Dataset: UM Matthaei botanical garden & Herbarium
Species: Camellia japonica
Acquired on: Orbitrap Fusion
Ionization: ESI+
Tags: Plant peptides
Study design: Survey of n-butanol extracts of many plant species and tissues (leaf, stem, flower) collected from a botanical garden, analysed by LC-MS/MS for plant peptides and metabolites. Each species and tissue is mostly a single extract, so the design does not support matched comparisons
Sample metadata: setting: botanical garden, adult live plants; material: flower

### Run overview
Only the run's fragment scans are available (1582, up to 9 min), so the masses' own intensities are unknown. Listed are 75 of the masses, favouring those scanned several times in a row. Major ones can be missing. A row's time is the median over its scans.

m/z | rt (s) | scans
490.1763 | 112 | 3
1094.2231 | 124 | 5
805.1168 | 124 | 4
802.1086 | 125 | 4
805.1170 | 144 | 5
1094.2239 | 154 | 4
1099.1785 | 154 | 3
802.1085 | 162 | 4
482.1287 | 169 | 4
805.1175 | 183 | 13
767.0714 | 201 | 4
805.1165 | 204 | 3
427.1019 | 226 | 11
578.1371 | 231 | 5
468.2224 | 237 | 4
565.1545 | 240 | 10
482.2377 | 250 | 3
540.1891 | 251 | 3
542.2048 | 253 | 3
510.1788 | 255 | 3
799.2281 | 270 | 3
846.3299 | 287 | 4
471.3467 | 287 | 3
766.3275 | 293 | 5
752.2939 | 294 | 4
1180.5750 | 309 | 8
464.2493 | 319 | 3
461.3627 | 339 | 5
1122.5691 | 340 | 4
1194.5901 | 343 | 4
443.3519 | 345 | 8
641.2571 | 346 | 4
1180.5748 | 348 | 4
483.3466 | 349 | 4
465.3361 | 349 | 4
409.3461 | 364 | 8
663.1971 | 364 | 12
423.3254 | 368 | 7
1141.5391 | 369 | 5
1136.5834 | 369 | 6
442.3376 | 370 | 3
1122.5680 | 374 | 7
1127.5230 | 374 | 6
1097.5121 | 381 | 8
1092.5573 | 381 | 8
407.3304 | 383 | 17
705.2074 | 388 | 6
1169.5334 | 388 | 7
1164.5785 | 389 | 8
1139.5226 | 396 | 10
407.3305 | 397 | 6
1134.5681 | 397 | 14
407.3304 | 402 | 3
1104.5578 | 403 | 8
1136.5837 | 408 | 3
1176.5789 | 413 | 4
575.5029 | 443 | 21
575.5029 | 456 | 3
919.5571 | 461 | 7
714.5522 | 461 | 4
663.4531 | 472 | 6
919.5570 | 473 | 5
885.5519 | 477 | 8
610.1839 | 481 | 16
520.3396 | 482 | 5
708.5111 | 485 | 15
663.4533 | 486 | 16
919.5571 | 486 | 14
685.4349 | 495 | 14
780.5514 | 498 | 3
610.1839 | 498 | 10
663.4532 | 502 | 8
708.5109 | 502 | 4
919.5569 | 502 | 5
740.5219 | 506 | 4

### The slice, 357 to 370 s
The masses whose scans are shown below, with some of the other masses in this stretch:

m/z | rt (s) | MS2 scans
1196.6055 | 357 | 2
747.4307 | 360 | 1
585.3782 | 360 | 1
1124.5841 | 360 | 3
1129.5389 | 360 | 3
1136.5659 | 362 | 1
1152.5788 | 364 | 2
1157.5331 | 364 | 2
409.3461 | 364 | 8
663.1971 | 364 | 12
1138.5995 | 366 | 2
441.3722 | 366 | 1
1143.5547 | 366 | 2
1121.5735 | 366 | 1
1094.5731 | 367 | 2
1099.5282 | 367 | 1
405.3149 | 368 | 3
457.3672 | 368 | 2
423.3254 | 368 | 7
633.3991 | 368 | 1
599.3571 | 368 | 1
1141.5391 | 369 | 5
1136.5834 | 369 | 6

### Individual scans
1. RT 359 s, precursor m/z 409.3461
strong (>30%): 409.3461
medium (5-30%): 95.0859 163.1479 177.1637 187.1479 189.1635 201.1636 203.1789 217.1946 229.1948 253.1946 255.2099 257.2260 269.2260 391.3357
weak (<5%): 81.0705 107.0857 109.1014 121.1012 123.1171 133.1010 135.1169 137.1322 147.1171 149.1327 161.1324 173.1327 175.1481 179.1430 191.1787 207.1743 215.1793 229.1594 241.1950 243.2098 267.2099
The ion is C29H45O+. Estimated probability 1.00.
Peak formulas, by exact mass: 81.0705 C6H9+; 95.0859 C7H11+; 107.0857 C8H11+; 109.1014 C8H13+; 121.1012 C9H13+; 123.1171 C9H15+; 133.1010 C10H13+; 135.1169 C10H15+; 137.1322 C10H17+; 147.1171 C11H15+; 149.1327 C11H17+; 161.1324 C12H17+; 163.1479 C12H19+; 173.1327 C13H17+; 175.1481 C13H19+; 177.1637 C13H21+; 179.1430 C12H19O+; 187.1479 C14H19+; 189.1635 C14H21+; 191.1787 C14H23+; 201.1636 C15H21+; 203.1789 C15H23+; 207.1743 C14H23O+; 215.1793 C16H23+; 217.1946 C16H25+; 229.1594 C16H21O+; 229.1948 C17H25+; 241.1950 C18H25+; 253.1946 C19H25+; 255.2099 C19H27+; 257.2260 C19H29+; 267.2099 C20H27+; 269.2260 C20H29+; 391.3357 C29H43+ loss of H2O; 409.3461 precursor

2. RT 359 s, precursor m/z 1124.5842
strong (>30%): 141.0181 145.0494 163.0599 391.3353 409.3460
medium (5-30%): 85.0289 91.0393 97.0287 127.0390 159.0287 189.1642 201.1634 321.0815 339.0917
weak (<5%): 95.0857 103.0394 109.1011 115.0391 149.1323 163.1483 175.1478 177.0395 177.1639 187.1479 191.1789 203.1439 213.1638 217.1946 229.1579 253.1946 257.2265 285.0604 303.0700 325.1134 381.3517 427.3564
[M+NH4]+ of C53H86O24; a weak lead is Camellioside E, CC1(C)CCC2(O)C(O)CC3(C)C(=CCC4C5(C)CCC(OC6OC(C(=O)O)C(O)C(OC7OC(CO)C(O)C(O)C7OC7OC(CO)C(O)C(O)C7O)C6OC6OC(CO)C(O)C(O)C6O)C(C)(C)C5CCC43C)C2C1 or something close to it. Estimated probability 0.51.
Candidates for C53H86O24 [M+NH4]+, with the chance of each: 8% Camellioside E, CC1(C)CCC2(O)C(O)CC3(C)C(=CCC4C5(C)CCC(OC6OC(C(=O)O)C(O)C(OC7OC(CO)C(O)C(O)C7OC7OC(CO)C(O)C(O)C7O)C6OC6OC(CO)C(O)C(O)C6O)C(C)(C)C5CCC43C)C2C1; 5% CC1(C)CC2C3=CCC4C5(C)CCC(OC6OC(C(=O)O)C(O)C(O)C6OC6OC(CO)C(O)C(O)C6OC6OC(CO)C(O)C(O)C6O)C(C)(CO)C5CCC4(C)C3(C)CCC2(C)C(OC2OCC(O)C(O)C2O)C1O; 3% Soyasaponin A2, CC1(C)CC2C3=CCC4C5(C)CCC(OC6OC(C(=O)O)C(O)C(O)C6OC6OC(CO)C(O)C(O)C6O)C(C)(CO)C5CCC4(C)C3(C)CCC2(C)C(OC2OCC(O)C(OC3OC(CO)C(O)C(O)C3O)C2O)C1O; 84% not listed
Peak formulas, by exact mass: 85.0289 C4H5O2+; 91.0393 C3H7O3+; 97.0287 C5H5O2+; 127.0390 C6H7O3+; 141.0181 C6H5O4+; 145.0494 C6H9O4+; 159.0287 C6H7O5+; 163.0599 C6H11O5+; 189.1642 C14H21+; 201.1634 C15H21+; 321.0815 C12H17O10+; 325.1134 C12H21O10+; 339.0917 C12H19O11+; 391.3353 C29H43+; 409.3460 C29H45O+

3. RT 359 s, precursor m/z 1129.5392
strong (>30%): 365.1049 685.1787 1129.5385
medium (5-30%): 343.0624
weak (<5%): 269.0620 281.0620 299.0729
Elutes with scan 2, and the two masses fit one molecule, C53H86O24, as [M+NH4]+ there and [M+Na]+ here. So this ion is probably C53H86NaO24+.
Peak formulas, by exact mass: 365.1049 C12H22NaO11+; 685.1787 C24H38NaO21+; 1129.5385 precursor

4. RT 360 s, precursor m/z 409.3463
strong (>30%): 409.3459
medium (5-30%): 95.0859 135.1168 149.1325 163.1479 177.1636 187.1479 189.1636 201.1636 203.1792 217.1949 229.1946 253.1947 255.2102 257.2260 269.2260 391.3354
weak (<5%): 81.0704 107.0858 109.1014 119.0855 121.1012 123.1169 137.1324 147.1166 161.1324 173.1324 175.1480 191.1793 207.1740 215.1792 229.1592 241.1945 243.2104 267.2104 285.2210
The ion is C29H45O+. Estimated probability 1.00.
Peak formulas, by exact mass: 81.0704 C6H9+; 95.0859 C7H11+; 107.0858 C8H11+; 109.1014 C8H13+; 119.0855 C9H11+; 121.1012 C9H13+; 123.1169 C9H15+; 135.1168 C10H15+; 137.1324 C10H17+; 147.1166 C11H15+; 149.1325 C11H17+; 161.1324 C12H17+; 163.1479 C12H19+; 173.1324 C13H17+; 175.1480 C13H19+; 177.1636 C13H21+; 187.1479 C14H19+; 189.1636 C14H21+; 191.1793 C14H23+; 201.1636 C15H21+; 203.1792 C15H23+; 207.1740 C14H23O+; 215.1792 C16H23+; 217.1949 C16H25+; 229.1592 C16H21O+; 229.1946 C17H25+; 241.1945 C18H25+; 243.2104 C18H27+; 253.1947 C19H25+; 255.2102 C19H27+; 257.2260 C19H29+; 267.2104 C20H27+; 269.2260 C20H29+; 285.2210 C20H29O+; 391.3354 C29H43+ loss of H2O; 409.3459 precursor

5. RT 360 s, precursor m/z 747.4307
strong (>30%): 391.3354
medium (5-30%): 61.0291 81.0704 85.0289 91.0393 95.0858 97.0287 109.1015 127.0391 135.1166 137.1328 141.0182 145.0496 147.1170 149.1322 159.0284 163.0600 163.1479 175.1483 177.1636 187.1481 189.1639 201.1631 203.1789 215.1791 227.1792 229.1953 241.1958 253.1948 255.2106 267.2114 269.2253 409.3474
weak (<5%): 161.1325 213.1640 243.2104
The ion is C41H63O12+. Estimated probability 0.92.
Peak formulas, by exact mass: 61.0291 C2H5O2+; 81.0704 C6H9+; 85.0289 C4H5O2+; 91.0393 C3H7O3+; 95.0858 C7H11+; 97.0287 C5H5O2+; 109.1015 C8H13+; 127.0391 C6H7O3+; 135.1166 C10H15+; 137.1328 C10H17+; 141.0182 C6H5O4+; 145.0496 C6H9O4+; 147.1170 C11H15+; 149.1322 C11H17+; 159.0284 C6H7O5+; 161.1325 C12H17+; 163.0600 C6H11O5+; 163.1479 C12H19+; 175.1483 C13H19+; 177.1636 C13H21+; 187.1481 C14H19+; 189.1639 C14H21+; 201.1631 C15H21+; 203.1789 C15H23+; 213.1640 C16H21+; 215.1791 C16H23+; 227.1792 C17H23+; 229.1953 C17H25+; 241.1958 C18H25+; 243.2104 C18H27+; 253.1948 C19H25+; 255.2106 C19H27+; 267.2114 C20H27+; 391.3354 C29H43+; 409.3474 C29H45O+

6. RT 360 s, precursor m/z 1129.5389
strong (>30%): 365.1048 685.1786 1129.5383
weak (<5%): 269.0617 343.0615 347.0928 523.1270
Comes out with scan 2, and the two masses fit one molecule, C53H86O24, as [M+NH4]+ there and [M+Na]+ here. That would make the ion C53H86NaO24+.
Peak formulas, by exact mass: 343.0615 C21H11O5+; 365.1048 C12H22NaO11+; 685.1786 C24H38NaO21+; 1129.5383 precursor

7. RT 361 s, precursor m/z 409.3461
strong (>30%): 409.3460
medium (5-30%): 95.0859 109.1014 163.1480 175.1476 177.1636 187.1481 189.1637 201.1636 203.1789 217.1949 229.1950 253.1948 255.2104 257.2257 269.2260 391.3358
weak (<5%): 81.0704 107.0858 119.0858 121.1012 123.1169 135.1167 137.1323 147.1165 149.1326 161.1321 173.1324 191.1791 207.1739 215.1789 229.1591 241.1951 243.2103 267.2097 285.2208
The ion is C29H45O+. Estimated probability 1.00.
Peak formulas, by exact mass: 81.0704 C6H9+; 95.0859 C7H11+; 107.0858 C8H11+; 109.1014 C8H13+; 119.0858 C9H11+; 121.1012 C9H13+; 123.1169 C9H15+; 135.1167 C10H15+; 137.1323 C10H17+; 147.1165 C11H15+; 149.1326 C11H17+; 161.1321 C12H17+; 163.1480 C12H19+; 173.1324 C13H17+; 175.1476 C13H19+; 177.1636 C13H21+; 187.1481 C14H19+; 189.1637 C14H21+; 191.1791 C14H23+; 201.1636 C15H21+; 203.1789 C15H23+; 207.1739 C14H23O+; 215.1789 C16H23+; 217.1949 C16H25+; 229.1591 C16H21O+; 229.1950 C17H25+; 241.1951 C18H25+; 243.2103 C18H27+; 253.1948 C19H25+; 255.2104 C19H27+; 257.2257 C19H29+; 269.2260 C20H29+; 285.2208 C20H29O+; 391.3358 C29H43+ loss of H2O; 409.3460 precursor

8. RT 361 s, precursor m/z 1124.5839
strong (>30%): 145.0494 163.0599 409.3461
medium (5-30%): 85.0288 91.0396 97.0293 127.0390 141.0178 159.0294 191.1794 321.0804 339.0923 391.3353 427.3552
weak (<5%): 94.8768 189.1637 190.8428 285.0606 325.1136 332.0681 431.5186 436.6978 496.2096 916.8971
[M+NH4]+ of C53H86O24; a weak lead is Camellioside E, CC1(C)CCC2(O)C(O)CC3(C)C(=CCC4C5(C)CCC(OC6OC(C(=O)O)C(O)C(OC7OC(CO)C(O)C(O)C7OC7OC(CO)C(O)C(O)C7O)C6OC6OC(CO)C(O)C(O)C6O)C(C)(C)C5CCC43C)C2C1 or something close to it. Estimated probability 0.51.
Candidates for C53H86O24 [M+NH4]+, with the chance of each: 7% Camellioside E, CC1(C)CCC2(O)C(O)CC3(C)C(=CCC4C5(C)CCC(OC6OC(C(=O)O)C(O)C(OC7OC(CO)C(O)C(O)C7OC7OC(CO)C(O)C(O)C7O)C6OC6OC(CO)C(O)C(O)C6O)C(C)(C)C5CCC43C)C2C1; 5% CC1(C)CC2C3=CCC4C5(C)CCC(OC6OC(C(=O)O)C(O)C(O)C6OC6OC(CO)C(O)C(O)C6OC6OC(CO)C(O)C(O)C6O)C(C)(CO)C5CCC4(C)C3(C)CCC2(C)C(OC2OCC(O)C(O)C2O)C1O; 3% Soyasaponin A2, CC1(C)CC2C3=CCC4C5(C)CCC(OC6OC(C(=O)O)C(O)C(O)C6OC6OC(CO)C(O)C(O)C6O)C(C)(CO)C5CCC4(C)C3(C)CCC2(C)C(OC2OCC(O)C(OC3OC(CO)C(O)C(O)C3O)C2O)C1O; 85% not listed
Peak formulas, by exact mass: 85.0288 C4H5O2+; 91.0396 C3H7O3+; 97.0293 C5H5O2+; 127.0390 C6H7O3+; 141.0178 C6H5O4+; 145.0494 C6H9O4+; 159.0294 C6H7O5+; 163.0599 C6H11O5+; 191.1794 C14H23+; 285.0606 C12H13O8+; 325.1136 C12H21O10+; 339.0923 C12H19O11+; 391.3353 C29H43+; 409.3461 C29H45O+

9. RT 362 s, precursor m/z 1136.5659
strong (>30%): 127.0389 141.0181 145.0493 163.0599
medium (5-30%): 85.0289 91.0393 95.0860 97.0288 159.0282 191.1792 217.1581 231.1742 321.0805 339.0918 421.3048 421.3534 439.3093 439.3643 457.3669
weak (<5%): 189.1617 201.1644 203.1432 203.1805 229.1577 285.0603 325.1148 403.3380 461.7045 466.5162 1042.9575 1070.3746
By mass alone: 127.0389 C6H7O3+, 97.0288 C5H5O2+, 95.0860 C7H11+, 91.0393 C3H7O3+, 85.0289 C4H5O2+.

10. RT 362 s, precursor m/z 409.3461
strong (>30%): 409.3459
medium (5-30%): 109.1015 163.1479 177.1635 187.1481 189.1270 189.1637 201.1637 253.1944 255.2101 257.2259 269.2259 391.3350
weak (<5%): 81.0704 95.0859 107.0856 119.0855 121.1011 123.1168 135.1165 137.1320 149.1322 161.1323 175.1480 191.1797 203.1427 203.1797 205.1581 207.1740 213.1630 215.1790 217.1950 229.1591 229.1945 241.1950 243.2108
The ion is C29H45O+. Estimated probability 1.00.
Peak formulas, by exact mass: 81.0704 C6H9+; 95.0859 C7H11+; 107.0856 C8H11+; 109.1015 C8H13+; 119.0855 C9H11+; 121.1011 C9H13+; 123.1168 C9H15+; 135.1165 C10H15+; 137.1320 C10H17+; 149.1322 C11H17+; 161.1323 C12H17+; 163.1479 C12H19+; 175.1480 C13H19+; 177.1635 C13H21+; 187.1481 C14H19+; 189.1270 C13H17O+; 189.1637 C14H21+; 191.1797 C14H23+; 201.1637 C15H21+; 203.1427 C14H19O+; 203.1797 C15H23+; 205.1581 C14H21O+; 207.1740 C14H23O+; 213.1630 C16H21+; 215.1790 C16H23+; 217.1950 C16H25+; 229.1591 C16H21O+; 229.1945 C17H25+; 241.1950 C18H25+; 243.2108 C18H27+; 253.1944 C19H25+; 255.2101 C19H27+; 257.2259 C19H29+; 269.2259 C20H29+; 391.3350 C29H43+ loss of H2O; 409.3459 precursor

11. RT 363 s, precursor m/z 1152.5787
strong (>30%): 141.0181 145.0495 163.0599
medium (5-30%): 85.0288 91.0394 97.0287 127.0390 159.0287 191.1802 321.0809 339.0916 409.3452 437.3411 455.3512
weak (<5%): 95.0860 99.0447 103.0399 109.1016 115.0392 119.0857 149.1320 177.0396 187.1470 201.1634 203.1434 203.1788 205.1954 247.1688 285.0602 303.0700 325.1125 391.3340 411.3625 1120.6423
[M+NH4]+ of C54H86O25; a weak lead is CC1(C)CC2C3=CCC4C5(C)CCC(OC6OC(C(=O)O)C(O)C(OC7OC(CO)C(O)C(O)C7O)C6OC6OC(CO)C(O)C(O)C6O)C(C)(C)C5CCC4(C)C3(C)CCC2(C(=O)OC2OC(CO)C(O)C(O)C2O)CC1O or something close to it. Estimated probability 0.51.
Peak formulas, by exact mass: 85.0288 C4H5O2+; 91.0394 C3H7O3+; 97.0287 C5H5O2+; 127.0390 C6H7O3+; 141.0181 C6H5O4+; 145.0495 C6H9O4+; 159.0287 C6H7O5+; 163.0599 C6H11O5+; 177.0396 C6H9O6+; 191.1802 C14H23+; 321.0809 C12H17O10+; 325.1125 C12H21O10+; 339.0916 C12H19O11+; 409.3452 C29H45O+; 437.3411 C30H45O2+; 455.3512 C30H47O3+

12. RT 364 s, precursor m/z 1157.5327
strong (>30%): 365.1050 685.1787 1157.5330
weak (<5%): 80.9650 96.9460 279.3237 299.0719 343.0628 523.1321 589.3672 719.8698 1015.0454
Comes out with scan 11, and together they fit one molecule, C54H86O25, as [M+NH4]+ there and [M+Na]+ here. That would make the ion C54H86NaO25+.
Candidates for C54H86O25 [M+Na]+, with the chance of each: 4% CC1OC(OC2C(CO)OC(OCC3OC(OC(=O)C45CCC(C)(C)CC4C4=CCC6C7(C)CC(O)C(O)C(C)(C(=O)O)C7CCC6(C)C4(C)CC5)C(OC4OC(CO)C(O)C(O)C4O)C(O)C3O)C(O)C2O)C(O)C(O)C1O; 3% Glanduloside A, CC1(C)CCC2(C(=O)OC3OC(COC4OC(CO)C(O)C(O)C4O)C(O)C(OC4OC(CO)C(O)C(O)C4O)C3O)CCC3(C)C(=CCC4C5(C)CCC(O)C(C)(C(=O)OC6OC(CO)C(O)C(O)C6O)C5CCC43C)C2C1; 3% CC1(C)CCC2(C(=O)OC3OC(COC4OC(CO)C(O)C(O)C4O)C(O)C(O)C3O)CCC3(C)C(=CCC4C5(C)CCC(OC6OC(C(=O)O)C(O)C(O)C6OC6OC(CO)C(O)C(O)C6O)C(C)(CO)C5CCC43C)C2C1; 90% not listed
Peak formulas, by exact mass: 343.0628 C12H16NaO10+; 365.1050 C12H22NaO11+; 685.1787 C24H38NaO21+; 1157.5330 precursor

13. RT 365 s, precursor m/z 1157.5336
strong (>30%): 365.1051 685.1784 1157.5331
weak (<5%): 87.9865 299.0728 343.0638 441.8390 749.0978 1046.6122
Appears at about the same time as scan 11, and together they fit one molecule, C54H86O25, as [M+NH4]+ there and [M+Na]+ here. That would make the ion C54H86NaO25+.
Candidates for C54H86O25 [M+Na]+, with the chance of each: 4% CC1OC(OC2C(CO)OC(OCC3OC(OC(=O)C45CCC(C)(C)CC4C4=CCC6C7(C)CC(O)C(O)C(C)(C(=O)O)C7CCC6(C)C4(C)CC5)C(OC4OC(CO)C(O)C(O)C4O)C(O)C3O)C(O)C2O)C(O)C(O)C1O; 3% Glanduloside A, CC1(C)CCC2(C(=O)OC3OC(COC4OC(CO)C(O)C(O)C4O)C(O)C(OC4OC(CO)C(O)C(O)C4O)C3O)CCC3(C)C(=CCC4C5(C)CCC(O)C(C)(C(=O)OC6OC(CO)C(O)C(O)C6O)C5CCC43C)C2C1; 3% CC1(C)CCC2(C(=O)OC3OC(COC4OC(CO)C(O)C(O)C4O)C(O)C(O)C3O)CCC3(C)C(=CCC4C5(C)CCC(OC6OC(C(=O)O)C(O)C(O)C6OC6OC(CO)C(O)C(O)C6O)C(C)(CO)C5CCC43C)C2C1; 90% not listed
Peak formulas, by exact mass: 365.1051 C12H22NaO11+; 685.1784 C24H38NaO21+; 1157.5331 precursor

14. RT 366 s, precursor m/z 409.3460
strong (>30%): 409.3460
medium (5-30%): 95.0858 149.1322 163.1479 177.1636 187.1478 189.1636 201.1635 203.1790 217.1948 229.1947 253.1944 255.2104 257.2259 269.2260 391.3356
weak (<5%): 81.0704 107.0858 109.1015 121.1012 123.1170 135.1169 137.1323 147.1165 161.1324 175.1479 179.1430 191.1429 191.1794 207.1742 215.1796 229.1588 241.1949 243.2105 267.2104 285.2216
The ion is C29H45O+. Estimated probability 1.00.
Peak formulas, by exact mass: 81.0704 C6H9+; 95.0858 C7H11+; 107.0858 C8H11+; 109.1015 C8H13+; 121.1012 C9H13+; 123.1170 C9H15+; 135.1169 C10H15+; 137.1323 C10H17+; 147.1165 C11H15+; 149.1322 C11H17+; 161.1324 C12H17+; 163.1479 C12H19+; 175.1479 C13H19+; 177.1636 C13H21+; 179.1430 C12H19O+; 187.1478 C14H19+; 189.1636 C14H21+; 191.1429 C13H19O+; 191.1794 C14H23+; 201.1635 C15H21+; 203.1790 C15H23+; 207.1742 C14H23O+; 215.1796 C16H23+; 217.1948 C16H25+; 229.1588 C16H21O+; 229.1947 C17H25+; 241.1949 C18H25+; 243.2105 C18H27+; 253.1944 C19H25+; 255.2104 C19H27+; 257.2259 C19H29+; 267.2104 C20H27+; 269.2260 C20H29+; 285.2216 C20H29O+; 391.3356 C29H43+ loss of H2O; 409.3460 precursor

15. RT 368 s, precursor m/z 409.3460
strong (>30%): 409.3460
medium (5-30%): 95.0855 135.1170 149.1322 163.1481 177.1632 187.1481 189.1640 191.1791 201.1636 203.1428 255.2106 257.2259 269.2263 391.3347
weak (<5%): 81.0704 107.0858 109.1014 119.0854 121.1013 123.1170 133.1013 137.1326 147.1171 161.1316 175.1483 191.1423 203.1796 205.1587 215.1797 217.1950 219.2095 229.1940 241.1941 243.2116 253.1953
The ion is C29H45O+. Estimated probability 1.00.
Peak formulas, by exact mass: 81.0704 C6H9+; 95.0855 C7H11+; 107.0858 C8H11+; 109.1014 C8H13+; 119.0854 C9H11+; 121.1013 C9H13+; 123.1170 C9H15+; 133.1013 C10H13+; 135.1170 C10H15+; 137.1326 C10H17+; 147.1171 C11H15+; 149.1322 C11H17+; 161.1316 C12H17+; 163.1481 C12H19+; 175.1483 C13H19+; 177.1632 C13H21+; 187.1481 C14H19+; 189.1640 C14H21+; 191.1423 C13H19O+; 191.1791 C14H23+; 201.1636 C15H21+; 203.1428 C14H19O+; 203.1796 C15H23+; 205.1587 C14H21O+; 215.1797 C16H23+; 217.1950 C16H25+; 243.2116 C18H27+; 253.1953 C19H25+; 255.2106 C19H27+; 257.2259 C19H29+; 269.2263 C20H29+; 391.3347 C29H43+ loss of H2O; 409.3460 precursor

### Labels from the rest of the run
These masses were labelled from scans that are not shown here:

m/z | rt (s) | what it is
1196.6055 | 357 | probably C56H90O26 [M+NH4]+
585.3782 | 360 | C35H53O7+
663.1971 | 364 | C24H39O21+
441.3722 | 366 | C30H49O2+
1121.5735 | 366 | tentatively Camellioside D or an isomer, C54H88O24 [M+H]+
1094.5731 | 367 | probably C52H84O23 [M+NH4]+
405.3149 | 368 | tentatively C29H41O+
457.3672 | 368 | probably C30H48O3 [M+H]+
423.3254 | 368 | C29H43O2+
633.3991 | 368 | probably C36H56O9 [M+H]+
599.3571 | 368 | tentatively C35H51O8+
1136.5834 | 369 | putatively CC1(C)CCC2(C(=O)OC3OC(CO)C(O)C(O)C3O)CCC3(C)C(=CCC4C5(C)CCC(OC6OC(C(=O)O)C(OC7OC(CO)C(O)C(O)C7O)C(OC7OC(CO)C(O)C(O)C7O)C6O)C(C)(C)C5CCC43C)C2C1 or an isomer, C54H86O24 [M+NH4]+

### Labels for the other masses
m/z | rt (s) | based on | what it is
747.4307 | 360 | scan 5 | C41H63O12+
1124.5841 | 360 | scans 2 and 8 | tentatively Camellioside E or an isomer, C53H86O24 [M+NH4]+
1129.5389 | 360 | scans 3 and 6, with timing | probably [M+Na]+ of the molecule that gives 1124.5841 (tentatively Camellioside E or an isomer)
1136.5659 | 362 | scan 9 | unknown
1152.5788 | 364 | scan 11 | tentatively CC1(C)CC2C3=CCC4C5(C)CCC(OC6OC(C(=O)O)C(O)C(OC7OC(CO)C(O)C(O)C7O)C6OC6OC(CO)C(O)C(O)C6O)C(C)(C)C5CCC4(C)C3(C)CCC2(C(=O)OC2OC(CO)C(O)C(O)C2O)CC1O or an isomer, C54H86O25 [M+NH4]+
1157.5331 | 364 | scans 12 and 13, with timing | probably [M+Na]+ of the molecule that gives 1152.5788 (C54H86O25)
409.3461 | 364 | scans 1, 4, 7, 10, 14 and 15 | C29H45O+
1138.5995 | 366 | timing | probably [M+NH4]+ of the molecule that gives 1121.5735 (tentatively Camellioside D or an isomer)
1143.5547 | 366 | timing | probably [M+Na]+ of the molecule that gives 1121.5735 (tentatively Camellioside D or an isomer)
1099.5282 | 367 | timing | probably [M+Na]+ of the molecule that gives 1094.5731 (C52H84O23)
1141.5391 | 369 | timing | probably [M+Na]+ of the molecule that gives 1136.5834 (C54H86O24)

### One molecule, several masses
- At 360 s, 2 masses probably come from one molecule, tentatively Camellioside E or an isomer (C53H86O24): 1124.5841 [M+NH4]+ and 1129.5389 [M+Na]+.
- At 364 s, 2 masses probably come from one molecule, tentatively CC1(C)CC2C3=CCC4C5(C)CCC(OC6OC(C(=O)O)C(O)C(OC7OC(CO)C(O)C(O)C7O)C6OC6OC(CO)C(O)C(O)C6O)C(C)(C)C5CCC4(C)C3(C)CCC2(C(=O)OC2OC(CO)C(O)C(O)C2O)CC1O or an isomer (C54H86O25): 1152.5788 [M+NH4]+ and 1157.5331 [M+Na]+.
- At 366 s, 3 masses probably come from one molecule, tentatively Camellioside D or an isomer (C54H88O24): 1121.5735 [M+H]+, 1143.5547 [M+Na]+ and 1138.5995 [M+NH4]+.
- At 367 s, 2 masses probably come from one molecule, C52H84O23: 1094.5731 [M+NH4]+ and 1099.5282 [M+Na]+.
- At 369 s, 2 masses probably come from one molecule, putatively CC1(C)CCC2(C(=O)OC3OC(CO)C(O)C(O)C3O)CCC3(C)C(=CCC4C5(C)CCC(OC6OC(C(=O)O)C(OC7OC(CO)C(O)C(O)C7O)C(OC7OC(CO)C(O)C(O)C7O)C6O)C(C)(C)C5CCC43C)C2C1 or an isomer (C54H86O24): 1136.5834 [M+NH4]+ and 1141.5391 [M+Na]+.